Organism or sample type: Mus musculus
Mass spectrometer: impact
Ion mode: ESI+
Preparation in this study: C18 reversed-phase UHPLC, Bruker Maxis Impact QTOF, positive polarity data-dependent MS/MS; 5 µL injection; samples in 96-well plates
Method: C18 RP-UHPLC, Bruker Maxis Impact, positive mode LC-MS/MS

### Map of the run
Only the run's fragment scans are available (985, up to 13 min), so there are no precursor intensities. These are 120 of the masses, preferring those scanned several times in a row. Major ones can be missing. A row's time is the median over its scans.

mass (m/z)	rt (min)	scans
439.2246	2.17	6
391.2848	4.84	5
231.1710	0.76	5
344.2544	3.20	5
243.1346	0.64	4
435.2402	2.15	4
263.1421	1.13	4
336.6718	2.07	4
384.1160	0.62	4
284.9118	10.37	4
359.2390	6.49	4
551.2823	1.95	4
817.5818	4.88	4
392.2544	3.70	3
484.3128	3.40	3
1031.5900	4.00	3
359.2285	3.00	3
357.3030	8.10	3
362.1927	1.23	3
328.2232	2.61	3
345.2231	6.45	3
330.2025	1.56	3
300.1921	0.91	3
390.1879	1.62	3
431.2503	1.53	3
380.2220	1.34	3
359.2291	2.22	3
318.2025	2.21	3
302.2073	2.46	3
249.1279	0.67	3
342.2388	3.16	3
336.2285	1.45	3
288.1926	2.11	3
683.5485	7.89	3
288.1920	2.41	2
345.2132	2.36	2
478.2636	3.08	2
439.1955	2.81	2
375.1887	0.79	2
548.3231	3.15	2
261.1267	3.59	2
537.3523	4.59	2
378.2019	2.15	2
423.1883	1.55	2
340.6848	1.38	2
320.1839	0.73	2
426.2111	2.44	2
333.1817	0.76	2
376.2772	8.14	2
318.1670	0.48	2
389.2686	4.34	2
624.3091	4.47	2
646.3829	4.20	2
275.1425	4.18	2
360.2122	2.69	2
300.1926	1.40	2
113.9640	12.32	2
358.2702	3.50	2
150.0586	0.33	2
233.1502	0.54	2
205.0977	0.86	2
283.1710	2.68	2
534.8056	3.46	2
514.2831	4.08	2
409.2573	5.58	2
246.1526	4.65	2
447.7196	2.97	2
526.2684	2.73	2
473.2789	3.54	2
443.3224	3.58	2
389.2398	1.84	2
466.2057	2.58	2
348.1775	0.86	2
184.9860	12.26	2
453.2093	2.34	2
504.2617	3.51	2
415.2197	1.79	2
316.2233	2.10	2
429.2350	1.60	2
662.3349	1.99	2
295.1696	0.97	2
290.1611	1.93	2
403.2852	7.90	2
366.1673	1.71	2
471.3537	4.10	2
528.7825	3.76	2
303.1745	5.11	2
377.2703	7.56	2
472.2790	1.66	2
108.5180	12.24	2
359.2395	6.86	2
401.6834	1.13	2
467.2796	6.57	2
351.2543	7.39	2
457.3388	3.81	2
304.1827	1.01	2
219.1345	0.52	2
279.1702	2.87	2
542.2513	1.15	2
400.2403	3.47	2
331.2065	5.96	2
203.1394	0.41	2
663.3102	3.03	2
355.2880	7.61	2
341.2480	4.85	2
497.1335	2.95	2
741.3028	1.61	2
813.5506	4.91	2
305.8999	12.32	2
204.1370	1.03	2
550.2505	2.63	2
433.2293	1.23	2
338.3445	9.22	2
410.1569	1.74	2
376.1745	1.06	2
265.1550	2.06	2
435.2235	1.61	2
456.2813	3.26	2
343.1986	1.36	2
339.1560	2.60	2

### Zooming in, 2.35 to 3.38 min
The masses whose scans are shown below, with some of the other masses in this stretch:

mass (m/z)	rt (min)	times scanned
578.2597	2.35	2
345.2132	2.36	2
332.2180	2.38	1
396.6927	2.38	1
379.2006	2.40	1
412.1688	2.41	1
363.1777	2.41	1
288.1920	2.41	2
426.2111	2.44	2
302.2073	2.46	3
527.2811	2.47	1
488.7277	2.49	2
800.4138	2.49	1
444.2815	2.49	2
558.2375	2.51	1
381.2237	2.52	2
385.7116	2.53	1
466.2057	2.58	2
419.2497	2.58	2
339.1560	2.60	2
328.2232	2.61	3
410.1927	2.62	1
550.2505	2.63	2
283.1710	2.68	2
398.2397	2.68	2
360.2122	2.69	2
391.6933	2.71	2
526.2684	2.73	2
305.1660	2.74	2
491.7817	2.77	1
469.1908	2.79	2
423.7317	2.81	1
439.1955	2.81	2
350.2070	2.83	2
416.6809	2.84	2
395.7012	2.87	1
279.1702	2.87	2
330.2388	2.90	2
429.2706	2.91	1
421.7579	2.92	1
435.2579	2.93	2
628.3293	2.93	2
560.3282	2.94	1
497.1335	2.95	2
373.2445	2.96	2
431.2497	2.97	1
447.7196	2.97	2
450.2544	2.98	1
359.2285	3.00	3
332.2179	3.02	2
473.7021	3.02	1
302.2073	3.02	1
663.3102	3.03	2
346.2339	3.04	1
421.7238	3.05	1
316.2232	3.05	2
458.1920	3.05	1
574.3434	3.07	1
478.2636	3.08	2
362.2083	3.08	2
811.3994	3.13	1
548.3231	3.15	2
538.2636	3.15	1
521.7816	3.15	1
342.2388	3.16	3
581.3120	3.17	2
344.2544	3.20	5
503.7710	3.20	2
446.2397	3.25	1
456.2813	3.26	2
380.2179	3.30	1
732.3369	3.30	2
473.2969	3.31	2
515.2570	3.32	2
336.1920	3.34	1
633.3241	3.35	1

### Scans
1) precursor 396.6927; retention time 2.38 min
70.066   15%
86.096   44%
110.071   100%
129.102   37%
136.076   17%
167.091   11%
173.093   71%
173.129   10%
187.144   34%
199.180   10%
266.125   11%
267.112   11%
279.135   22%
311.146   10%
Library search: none. Formula: undetermined. Small ions: 86.096 C5H12N+, 70.066 C4H8N+. Often a marker: 86.096 (leucine or isoleucine immonium); isomers are possible.

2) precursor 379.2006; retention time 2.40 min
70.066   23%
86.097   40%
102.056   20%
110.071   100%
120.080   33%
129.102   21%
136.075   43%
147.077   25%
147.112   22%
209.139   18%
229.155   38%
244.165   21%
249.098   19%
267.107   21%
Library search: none. Formula: undetermined. Small ions: 147.112 C6H15N2O2+, 102.056 C4H8NO2+, 86.097 C5H12N+, 70.066 C4H8N+. Often a marker: 86.097 (leucine or isoleucine immonium), 70.066 (proline immonium); isomers are possible.

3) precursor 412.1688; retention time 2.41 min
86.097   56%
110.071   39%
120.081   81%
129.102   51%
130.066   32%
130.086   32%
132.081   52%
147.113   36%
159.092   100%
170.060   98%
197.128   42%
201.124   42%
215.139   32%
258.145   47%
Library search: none. Formula: undetermined. Small ions: 86.097 C5H12N+. Often a marker: 86.097 (leucine or isoleucine immonium); isomers are possible.

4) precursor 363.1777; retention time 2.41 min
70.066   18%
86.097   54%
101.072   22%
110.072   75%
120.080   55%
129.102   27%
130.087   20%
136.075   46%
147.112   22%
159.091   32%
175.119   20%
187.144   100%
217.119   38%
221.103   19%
[M+H]+ of C16H22N6O4; probably Thyrotropin releasing hormone, NC(=O)C1CCCN1C(=O)C(Cc1cnc[nH]1)NC(=O)C1CCC(=O)N1 or a near isomer. A better scan would help confirm this. Confidence 0.70.
Assigned peaks: 70.066 C4H8N+ | 86.097 C5H12N+ | 101.072 C4H9N2O+ | 110.072 C5H8N3+ | 130.087 C6H12NO2+ | 147.112 C6H15N2O2+ | 159.091 C10H11N2+ | 175.119 C6H15N4O2+ | 187.144 C9H19N2O2+ | 221.103 C10H13N4O2+

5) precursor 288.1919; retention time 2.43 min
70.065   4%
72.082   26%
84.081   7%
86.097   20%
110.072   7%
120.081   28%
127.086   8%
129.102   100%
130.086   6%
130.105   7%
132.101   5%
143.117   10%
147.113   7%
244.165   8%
Ion C13H26N3O4+, likely [M+H]+ of C13H25N3O4; structure open. A better scan would help confirm this. Confidence 0.92.
Possible structures for C13H25N3O4 [M+H]+ (probability): Gly-Ile-Val, CCC(C)C(NC(=O)CN)C(=O)NC(C(=O)O)C(C)C, p=7% | Gly-Val-Ile, CCC(C)C(NC(=O)C(NC(=O)CN)C(C)C)C(=O)O, p=5% | none of these, p=88%
Assigned peaks: 70.065 C4H8N+ | 72.082 C4H10N+ | 84.081 C5H10N+ | 86.097 C5H12N+ | 110.072 C5H8N3+ | 127.086 C6H11N2O+ | 130.086 C6H12NO2+ | 132.101 C6H14NO2+ | 143.117 C7H15N2O+ | 147.113 C6H15N2O2+ | 244.165 C11H22N3O3+

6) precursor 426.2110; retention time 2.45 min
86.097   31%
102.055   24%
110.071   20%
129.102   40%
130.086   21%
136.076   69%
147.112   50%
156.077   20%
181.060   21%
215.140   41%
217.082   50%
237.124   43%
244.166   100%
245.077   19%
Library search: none. Formula: undetermined. Small ions: 102.055 C4H8NO2+, 86.097 C5H12N+. Often a marker: 86.097 (leucine or isoleucine immonium); isomers are possible.

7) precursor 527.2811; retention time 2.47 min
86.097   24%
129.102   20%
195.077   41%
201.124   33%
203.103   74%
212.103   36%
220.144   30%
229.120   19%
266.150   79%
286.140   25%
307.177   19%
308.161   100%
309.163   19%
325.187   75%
Ion C23H39N6O8+, likely [M+H]+ of C23H38N6O8; structure open. Confidence 0.89.
Possible structures for C23H38N6O8 [M+H]+ (probability): CC(C)CC(NC(=O)C1CCCN1C(=O)C(N)CC(N)=O)C(=O)N1CCCC1C(=O)NC(CO)C(=O)O (in silico), p=7% | CCC(C)C(NC(=O)C1CCCN1C(=O)C(N)CC(N)=O)C(=O)N1CCCC1C(=O)NC(CO)C(=O)O (in silico), p=4% | none of these, p=89%
Assigned peaks: 86.097 C5H12N+ | 195.077 C9H11N2O3+ | 201.124 C9H17N2O3+ | 212.103 C9H14N3O3+ | 220.144 C12H18N3O+ | 266.150 C13H20N3O3+ | 286.140 C12H20N3O5+

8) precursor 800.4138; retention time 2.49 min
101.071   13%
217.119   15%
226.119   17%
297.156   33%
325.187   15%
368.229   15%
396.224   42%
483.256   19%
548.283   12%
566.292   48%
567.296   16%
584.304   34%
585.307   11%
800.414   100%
Tentative composition C34H58N9O13+. Confidence 0.69.
Assigned peaks: 101.071 C4H9N2O+ | 226.119 C10H16N3O3+ | 800.414 C34H58N9O13+ precursor

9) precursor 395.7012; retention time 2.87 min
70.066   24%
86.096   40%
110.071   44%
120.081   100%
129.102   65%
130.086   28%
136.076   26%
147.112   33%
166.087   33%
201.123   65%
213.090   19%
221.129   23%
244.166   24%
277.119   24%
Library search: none. Formula: undetermined. Small ions: 86.096 C5H12N+, 70.066 C4H8N+. Often a marker: 86.096 (leucine or isoleucine immonium), 70.066 (proline immonium); isomers are possible.

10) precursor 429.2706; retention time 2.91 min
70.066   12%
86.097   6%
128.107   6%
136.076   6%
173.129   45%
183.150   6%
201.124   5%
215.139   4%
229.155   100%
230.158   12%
Ion C20H37N4O6+, likely [M+H]+ of C20H36N4O6; structure open. Confidence 0.99.
Possible structures for C20H36N4O6 [M+H]+ (probability): CCC(C)C(NC(=O)C1CCCN1C(=O)C(NC(=O)C(N)C(C)O)C(C)C)C(=O)O (in silico), p=7% | CC(C)CC(NC(=O)C1CCCN1C(=O)C(NC(=O)C(N)C(C)O)C(C)C)C(=O)O (in silico), p=6% | none of these, p=87%
Assigned peaks: 70.066 C4H8N+ | 86.097 C5H12N+ | 128.107 C7H14NO+ | 173.129 C8H17N2O2+ | 183.150 C10H19N2O+ | 201.124 C9H17N2O3+ | 215.139 C10H19N2O3+ | 229.155 C11H21N2O3+

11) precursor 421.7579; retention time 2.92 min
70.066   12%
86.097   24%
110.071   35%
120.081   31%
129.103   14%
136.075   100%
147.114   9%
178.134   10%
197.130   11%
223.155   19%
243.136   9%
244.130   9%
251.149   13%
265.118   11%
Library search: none. Formula: undetermined. Small ions: 86.097 C5H12N+, 70.066 C4H8N+. Often a marker: 86.097 (leucine or isoleucine immonium); isomers are possible.

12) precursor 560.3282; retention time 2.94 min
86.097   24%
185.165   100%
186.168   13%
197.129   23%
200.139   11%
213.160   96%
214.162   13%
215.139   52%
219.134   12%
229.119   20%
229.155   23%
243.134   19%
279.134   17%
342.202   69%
Tentatively CCC(C)C(NC(=O)C(NC(=O)C(CC(C)C)NC(=O)C(N)CCC(=O)O)C(C)C)C(=O)NC(CO)C(=O)O or a related isomer (C25H45N5O9, [M+H]+). Confidence 0.52.
Assigned peaks: 86.097 C5H12N+ | 185.165 C10H21N2O+ | 197.129 C10H17N2O2+ | 200.139 C9H18N3O2+ | 213.160 C11H21N2O2+ | 215.139 C10H19N2O3+ | 219.134 C9H19N2O4+ | 229.119 C10H17N2O4+ | 229.155 C11H21N2O3+ | 243.134 C11H19N2O4+ | 279.134 C14H19N2O4+

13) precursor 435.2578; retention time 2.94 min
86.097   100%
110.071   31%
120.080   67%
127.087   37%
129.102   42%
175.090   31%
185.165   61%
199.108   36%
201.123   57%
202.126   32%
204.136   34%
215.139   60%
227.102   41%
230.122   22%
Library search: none. Formula: undetermined. Small ions: 86.097 C5H12N+. Often a marker: 86.097 (leucine or isoleucine immonium); isomers are possible.

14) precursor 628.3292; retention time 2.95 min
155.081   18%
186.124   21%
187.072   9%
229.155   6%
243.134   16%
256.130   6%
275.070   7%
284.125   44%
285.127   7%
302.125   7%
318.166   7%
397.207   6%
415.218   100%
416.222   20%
Ion C27H46N7O10+, likely [M+H]+ of C27H45N7O10; structure open. Confidence 0.97.
Possible structures for C27H45N7O10 [M+H]+ (probability): CCC(C)C(NC(=O)C(CCC(=O)O)NC(=O)CNC(=O)C1CCCN1C(=O)C(NC(=O)C(N)CC(N)=O)C(C)C)C(=O)O (in silico), p=8% | CC(C)CC(NC(=O)C(CCC(=O)O)NC(=O)CNC(=O)C1CCCN1C(=O)C(NC(=O)C(N)CC(N)=O)C(C)C)C(=O)O (in silico), p=3% | none of these, p=89%
Assigned peaks: 155.081 C7H11N2O2+ | 186.124 C8H16N3O2+ | 229.155 C11H21N2O3+

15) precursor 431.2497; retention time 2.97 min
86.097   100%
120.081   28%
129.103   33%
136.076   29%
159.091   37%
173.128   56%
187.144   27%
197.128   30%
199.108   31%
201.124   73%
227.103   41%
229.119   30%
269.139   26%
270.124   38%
Ion C19H35N4O7+, likely [M+H]+ of C19H34N4O7; structure open. Confidence 0.83.
Assigned peaks: 86.097 C5H12N+ | 159.091 C10H11N2+ | 173.128 C8H17N2O2+ | 187.144 C9H19N2O2+ | 197.128 C10H17N2O2+ | 199.108 C9H15N2O3+ | 201.124 C9H17N2O3+ | 227.103 C10H15N2O4+ | 229.119 C10H17N2O4+ | 269.139 C14H21O5+

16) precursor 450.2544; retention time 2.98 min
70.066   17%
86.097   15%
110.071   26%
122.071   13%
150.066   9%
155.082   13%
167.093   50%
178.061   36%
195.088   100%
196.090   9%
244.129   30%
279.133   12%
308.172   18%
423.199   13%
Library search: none. Formula: undetermined. Small ions: 86.097 C5H12N+, 70.066 C4H8N+. Often a marker: 86.097 (leucine or isoleucine immonium), 70.066 (proline immonium); isomers are possible.

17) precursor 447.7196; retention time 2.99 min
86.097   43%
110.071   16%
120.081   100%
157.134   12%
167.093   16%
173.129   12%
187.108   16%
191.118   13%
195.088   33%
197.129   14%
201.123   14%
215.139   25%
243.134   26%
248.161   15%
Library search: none. Formula: undetermined. Small ions: 86.097 C5H12N+.

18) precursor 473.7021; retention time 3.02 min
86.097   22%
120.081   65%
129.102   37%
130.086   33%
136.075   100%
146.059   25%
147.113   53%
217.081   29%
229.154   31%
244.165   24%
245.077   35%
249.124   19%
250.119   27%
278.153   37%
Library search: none. Formula: undetermined. Small ions: 86.097 C5H12N+. Often a marker: 86.097 (leucine or isoleucine immonium); isomers are possible.

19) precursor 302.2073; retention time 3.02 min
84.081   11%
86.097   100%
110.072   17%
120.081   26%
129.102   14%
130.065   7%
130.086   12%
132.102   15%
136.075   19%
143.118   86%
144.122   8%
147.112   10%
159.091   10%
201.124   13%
Ion C14H28N3O4+, likely [M+H]+ of C14H27N3O4; structure open. Confidence 0.96.
Assigned peaks: 84.081 C5H10N+ | 86.097 C5H12N+ | 110.072 C5H8N3+ | 130.065 C9H8N+ | 130.086 C6H12NO2+ | 132.102 C6H14NO2+ | 143.118 C7H15N2O+ | 147.112 C6H15N2O2+ | 159.091 C10H11N2+ | 201.124 C9H17N2O3+

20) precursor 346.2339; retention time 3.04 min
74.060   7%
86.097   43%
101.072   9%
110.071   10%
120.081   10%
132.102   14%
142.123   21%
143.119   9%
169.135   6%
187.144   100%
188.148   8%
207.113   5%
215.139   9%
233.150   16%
Tentative composition C16H32N3O5+. This ion alone may not settle the call. Confidence 0.81.
Assigned peaks: 74.060 C3H8NO+ | 86.097 C5H12N+ | 101.072 C4H9N2O+ | 110.071 C5H8N3+ | 132.102 C6H14NO2+ | 142.123 C8H16NO+ | 143.119 C7H15N2O+ | 169.135 C9H17N2O+ | 187.144 C9H19N2O2+ | 215.139 C10H19N2O3+ | 233.150 C10H21N2O4+

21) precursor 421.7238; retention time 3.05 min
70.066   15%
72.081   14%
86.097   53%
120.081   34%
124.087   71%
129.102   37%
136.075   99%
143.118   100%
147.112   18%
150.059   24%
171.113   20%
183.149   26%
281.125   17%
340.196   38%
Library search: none. Formula: undetermined. Small ions: 86.097 C5H12N+, 72.081 C4H10N+, 70.066 C4H8N+. Often a marker: 86.097 (leucine or isoleucine immonium), 70.066 (proline immonium); isomers are possible.

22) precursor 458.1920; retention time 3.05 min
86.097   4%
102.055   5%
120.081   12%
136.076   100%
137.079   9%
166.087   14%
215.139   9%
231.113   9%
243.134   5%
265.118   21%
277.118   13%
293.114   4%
Tentatively Tyr-Glu-Phe, NC(Cc1ccc(O)cc1)C(=O)NC(CCC(=O)O)C(=O)NC(Cc1ccccc1)C(=O)O or a related isomer (C23H27N3O7, [M+H]+). Confidence 0.63.
Assigned peaks: 86.097 C5H12N+ | 102.055 C4H8NO2+ | 166.087 C9H12NO2+ | 215.139 C10H19N2O3+ | 231.113 C13H15N2O2+ | 243.134 C11H19N2O4+ | 265.118 C13H17N2O4+ | 277.118 C14H17N2O4+ | 293.114 C14H17N2O5+

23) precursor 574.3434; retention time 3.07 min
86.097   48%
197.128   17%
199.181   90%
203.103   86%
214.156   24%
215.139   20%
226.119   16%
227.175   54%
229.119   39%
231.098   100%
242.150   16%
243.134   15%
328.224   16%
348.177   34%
Ion C26H48N5O9+, likely [M+H]+ of C26H47N5O9; structure open. Confidence 0.96.
Assigned peaks: 86.097 C5H12N+ | 197.128 C10H17N2O2+ | 199.181 C11H23N2O+ | 203.103 C8H15N2O4+ | 214.156 C10H20N3O2+ | 215.139 C10H19N2O3+ | 226.119 C10H16N3O3+ | 227.175 C12H23N2O2+ | 229.119 C10H17N2O4+ | 231.098 C9H15N2O5+ | 242.150 C11H20N3O3+ | 243.134 C11H19N2O4+ | 328.224 C16H30N3O4+

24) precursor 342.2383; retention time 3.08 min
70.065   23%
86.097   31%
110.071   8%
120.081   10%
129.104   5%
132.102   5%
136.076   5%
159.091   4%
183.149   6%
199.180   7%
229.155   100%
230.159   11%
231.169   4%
Tentative: diprotin A (C17H31N3O4, [M+H]+), CCC(C)C(N)C(=O)N1CCCC1C(=O)NC(C(=O)O)C(C)CC, or a close isomer.
Assigned peaks: 70.065 C4H8N+ | 86.097 C5H12N+ | 132.102 C6H14NO2+ | 183.149 C10H19N2O+ | 229.155 C11H21N2O3+

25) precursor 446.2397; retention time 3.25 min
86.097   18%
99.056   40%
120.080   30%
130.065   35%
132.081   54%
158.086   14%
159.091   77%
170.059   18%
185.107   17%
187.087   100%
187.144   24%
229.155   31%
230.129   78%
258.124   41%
Ion C22H32N5O5+, likely [M+H]+ of C22H31N5O5; structure open. Confidence 0.99.
Possible structures for C22H31N5O5 [M+H]+ (probability): CC(N)C(=O)NC(Cc1c[nH]c2ccccc12)C(=O)NC(C)C(=O)NC(C(=O)O)C(C)C (in silico), p=21% | none of these, p=79%
Assigned peaks: 86.097 C5H12N+ | 99.056 C4H7N2O+ | 130.065 C9H8N+ | 132.081 C9H10N+ | 159.091 C10H11N2+ | 170.059 C11H8NO+ | 185.107 C12H13N2+ | 187.087 C11H11N2O+ | 187.144 C9H19N2O2+ | 229.155 C11H21N2O3+ | 230.129 C13H16N3O+ | 258.124 C14H16N3O2+

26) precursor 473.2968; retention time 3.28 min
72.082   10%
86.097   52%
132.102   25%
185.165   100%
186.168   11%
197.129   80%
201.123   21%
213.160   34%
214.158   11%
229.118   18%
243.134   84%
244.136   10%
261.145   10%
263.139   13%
Ion C22H41N4O7+, likely [M+H]+ of C22H40N4O7; structure open. Confidence 0.99.
Assigned peaks: 72.082 C4H10N+ | 86.097 C5H12N+ | 132.102 C6H14NO2+ | 185.165 C10H21N2O+ | 197.129 C10H17N2O2+ | 201.123 C9H17N2O3+ | 213.160 C11H21N2O2+ | 214.158 C15H20N+ | 229.118 C10H17N2O4+ | 243.134 C11H19N2O4+ | 261.145 C11H21N2O5+

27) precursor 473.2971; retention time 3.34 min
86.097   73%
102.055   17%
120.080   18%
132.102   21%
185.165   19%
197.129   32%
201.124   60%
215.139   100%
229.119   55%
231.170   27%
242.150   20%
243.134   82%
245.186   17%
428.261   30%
Ion C22H41N4O7+, likely [M+H]+ of C22H40N4O7; structure open. Confidence 0.93.
Assigned peaks: 86.097 C5H12N+ | 102.055 C4H8NO2+ | 132.102 C6H14NO2+ | 185.165 C10H21N2O+ | 197.129 C10H17N2O2+ | 201.124 C9H17N2O3+ | 215.139 C10H19N2O3+ | 229.119 C10H17N2O4+ | 231.170 C11H23N2O3+ | 242.150 C11H20N3O3+ | 243.134 C11H19N2O4+ | 245.186 C12H25N2O3+

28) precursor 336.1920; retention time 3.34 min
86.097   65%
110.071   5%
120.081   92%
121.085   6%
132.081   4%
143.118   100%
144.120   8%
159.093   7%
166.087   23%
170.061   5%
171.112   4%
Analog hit: Valylphenylalanine | CC(C)C(N)C(=O)NC(Cc1ccccc1)C(=O)O | [M+H]+ | delta +71.0371 | +C3H5NO. That gives C17H25N3O4 ([M+H]+). The formula is firmer than the structure.
Assigned peaks: 143.118 C7H15N2O+ | 166.087 C9H12NO2+

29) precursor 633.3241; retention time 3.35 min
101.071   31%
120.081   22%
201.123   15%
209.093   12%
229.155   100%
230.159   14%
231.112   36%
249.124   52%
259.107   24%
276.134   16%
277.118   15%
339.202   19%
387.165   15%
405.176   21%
Ion C30H45N6O9+, likely [M+H]+ of C30H44N6O9; structure open. Confidence 0.96.
Assigned peaks: 101.071 C4H9N2O+ | 201.123 C9H17N2O3+ | 209.093 C10H13N2O3+ | 229.155 C11H21N2O3+ | 231.112 C13H15N2O2+ | 249.124 C13H17N2O3+

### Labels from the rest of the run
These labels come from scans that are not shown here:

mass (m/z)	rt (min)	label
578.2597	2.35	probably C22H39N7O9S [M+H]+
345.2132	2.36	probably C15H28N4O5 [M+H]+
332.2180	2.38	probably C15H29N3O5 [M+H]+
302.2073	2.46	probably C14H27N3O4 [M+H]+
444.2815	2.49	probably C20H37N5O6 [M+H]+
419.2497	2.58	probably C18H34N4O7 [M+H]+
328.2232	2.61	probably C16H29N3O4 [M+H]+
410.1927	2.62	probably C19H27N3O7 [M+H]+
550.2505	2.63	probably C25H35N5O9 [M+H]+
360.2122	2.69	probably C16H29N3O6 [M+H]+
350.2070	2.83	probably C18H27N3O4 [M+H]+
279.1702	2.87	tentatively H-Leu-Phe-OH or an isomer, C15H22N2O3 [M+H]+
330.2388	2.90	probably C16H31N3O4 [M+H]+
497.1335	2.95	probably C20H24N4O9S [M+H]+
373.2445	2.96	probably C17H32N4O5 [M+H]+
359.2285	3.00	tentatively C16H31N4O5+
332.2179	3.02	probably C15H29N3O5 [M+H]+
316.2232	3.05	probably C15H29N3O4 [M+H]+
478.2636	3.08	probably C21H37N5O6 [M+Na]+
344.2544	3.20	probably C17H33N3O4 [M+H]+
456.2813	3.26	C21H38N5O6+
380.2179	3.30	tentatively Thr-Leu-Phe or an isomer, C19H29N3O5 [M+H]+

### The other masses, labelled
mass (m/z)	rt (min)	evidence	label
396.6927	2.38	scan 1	unknown
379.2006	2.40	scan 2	unknown
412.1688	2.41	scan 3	unknown
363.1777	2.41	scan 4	likely Thyrotropin releasing hormone or an isomer, C16H22N6O4 [M+H]+
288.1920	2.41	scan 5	probably C13H25N3O4 [M+H]+
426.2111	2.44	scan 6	unknown
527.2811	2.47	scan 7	probably C23H38N6O8 [M+H]+
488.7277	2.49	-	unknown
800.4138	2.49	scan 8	tentatively C34H58N9O13+
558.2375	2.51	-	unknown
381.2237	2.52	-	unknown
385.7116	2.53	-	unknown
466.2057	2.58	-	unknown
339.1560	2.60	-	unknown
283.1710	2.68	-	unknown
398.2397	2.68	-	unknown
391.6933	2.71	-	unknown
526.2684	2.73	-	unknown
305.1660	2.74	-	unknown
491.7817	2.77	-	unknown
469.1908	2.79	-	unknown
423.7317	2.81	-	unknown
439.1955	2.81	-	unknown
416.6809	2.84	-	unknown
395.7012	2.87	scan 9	unknown
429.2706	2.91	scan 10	probably C20H36N4O6 [M+H]+
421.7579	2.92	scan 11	unknown
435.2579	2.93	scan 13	unknown
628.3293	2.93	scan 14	probably C27H45N7O10 [M+H]+
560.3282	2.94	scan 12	tentatively CCC(C)C(NC(=O)C(NC(=O)C(CC(C)C)NC(=O)C(N)CCC(=O)O)C(C)C)C(=O)NC(CO)C(=O)O or an isomer, C25H45N5O9 [M+H]+
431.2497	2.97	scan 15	probably C19H34N4O7 [M+H]+
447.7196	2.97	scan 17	unknown
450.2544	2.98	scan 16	unknown
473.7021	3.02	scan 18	unknown
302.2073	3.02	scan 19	probably C14H27N3O4 [M+H]+
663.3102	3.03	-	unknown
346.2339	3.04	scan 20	tentatively C16H32N3O5+
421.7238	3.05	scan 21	unknown
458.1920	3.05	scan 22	tentatively Tyr-Glu-Phe or an isomer, C23H27N3O7 [M+H]+
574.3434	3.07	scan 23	probably C26H47N5O9 [M+H]+
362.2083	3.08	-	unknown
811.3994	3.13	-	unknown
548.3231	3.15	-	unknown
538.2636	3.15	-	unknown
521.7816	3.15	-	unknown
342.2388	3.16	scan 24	tentatively diprotin A or an isomer, C17H31N3O4 [M+H]+
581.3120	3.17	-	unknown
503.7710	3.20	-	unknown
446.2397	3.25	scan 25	probably C22H31N5O5 [M+H]+
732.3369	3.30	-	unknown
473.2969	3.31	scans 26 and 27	probably C22H40N4O7 [M+H]+
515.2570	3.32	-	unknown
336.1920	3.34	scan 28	probably C17H25N3O4 [M+H]+
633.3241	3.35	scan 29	probably C30H44N6O9 [M+H]+